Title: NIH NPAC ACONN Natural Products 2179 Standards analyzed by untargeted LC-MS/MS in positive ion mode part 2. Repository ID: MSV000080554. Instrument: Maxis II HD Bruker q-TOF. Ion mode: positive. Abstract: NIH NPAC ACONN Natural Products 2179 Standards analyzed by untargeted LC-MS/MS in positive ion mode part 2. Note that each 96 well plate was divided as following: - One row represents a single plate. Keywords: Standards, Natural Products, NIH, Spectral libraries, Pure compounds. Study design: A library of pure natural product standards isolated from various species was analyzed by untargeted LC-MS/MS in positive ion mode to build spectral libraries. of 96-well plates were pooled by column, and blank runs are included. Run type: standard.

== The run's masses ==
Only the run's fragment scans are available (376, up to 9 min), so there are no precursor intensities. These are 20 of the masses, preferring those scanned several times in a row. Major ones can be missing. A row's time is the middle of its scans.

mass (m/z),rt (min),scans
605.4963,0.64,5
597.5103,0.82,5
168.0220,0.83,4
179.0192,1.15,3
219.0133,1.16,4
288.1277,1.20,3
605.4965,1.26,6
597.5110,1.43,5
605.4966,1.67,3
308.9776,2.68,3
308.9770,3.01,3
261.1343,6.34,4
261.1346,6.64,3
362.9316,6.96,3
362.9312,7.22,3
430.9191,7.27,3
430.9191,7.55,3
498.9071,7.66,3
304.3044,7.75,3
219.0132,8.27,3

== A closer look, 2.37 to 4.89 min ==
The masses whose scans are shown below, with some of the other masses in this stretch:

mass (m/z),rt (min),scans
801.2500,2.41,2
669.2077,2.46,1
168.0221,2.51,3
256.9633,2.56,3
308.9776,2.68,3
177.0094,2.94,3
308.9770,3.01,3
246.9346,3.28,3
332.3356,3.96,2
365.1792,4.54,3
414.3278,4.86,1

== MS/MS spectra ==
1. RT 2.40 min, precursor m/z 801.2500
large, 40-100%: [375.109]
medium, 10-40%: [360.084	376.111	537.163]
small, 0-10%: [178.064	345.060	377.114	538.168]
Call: Ion C35H45O21+, likely [M+H]+ of C35H44O21; structure open. Confidence 0.92. Likely class: Isoflavonoids.

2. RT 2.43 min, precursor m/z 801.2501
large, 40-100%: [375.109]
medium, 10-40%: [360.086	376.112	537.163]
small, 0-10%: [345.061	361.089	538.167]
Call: Ion C35H45O21+, likely [M+H]+ of C35H44O21; structure open. Confidence 0.92. Likely class: Isoflavonoids.

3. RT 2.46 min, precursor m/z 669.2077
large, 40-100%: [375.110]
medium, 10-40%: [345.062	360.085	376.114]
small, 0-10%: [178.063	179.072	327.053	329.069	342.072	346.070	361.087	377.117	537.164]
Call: Ion C30H37O17+, likely [M+H]+ of C30H36O17; structure open. Confidence 0.95. Likely class: Isoflavonoids.

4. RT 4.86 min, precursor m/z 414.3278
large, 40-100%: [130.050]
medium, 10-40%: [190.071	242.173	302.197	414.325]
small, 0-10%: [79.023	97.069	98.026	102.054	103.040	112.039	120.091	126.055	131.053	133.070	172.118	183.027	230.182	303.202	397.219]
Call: Ion C23H44NO5+, likely [M+H]+ of C23H43NO5; structure open. Confidence 0.92.

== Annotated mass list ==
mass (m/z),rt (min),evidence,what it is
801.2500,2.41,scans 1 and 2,probably C35H44O21 [M+H]+
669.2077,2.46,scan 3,probably C30H36O17 [M+H]+
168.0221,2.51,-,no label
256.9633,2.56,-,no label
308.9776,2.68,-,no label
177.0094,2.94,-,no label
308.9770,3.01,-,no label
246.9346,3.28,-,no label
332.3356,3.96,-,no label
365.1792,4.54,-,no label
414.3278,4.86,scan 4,probably C23H43NO5 [M+H]+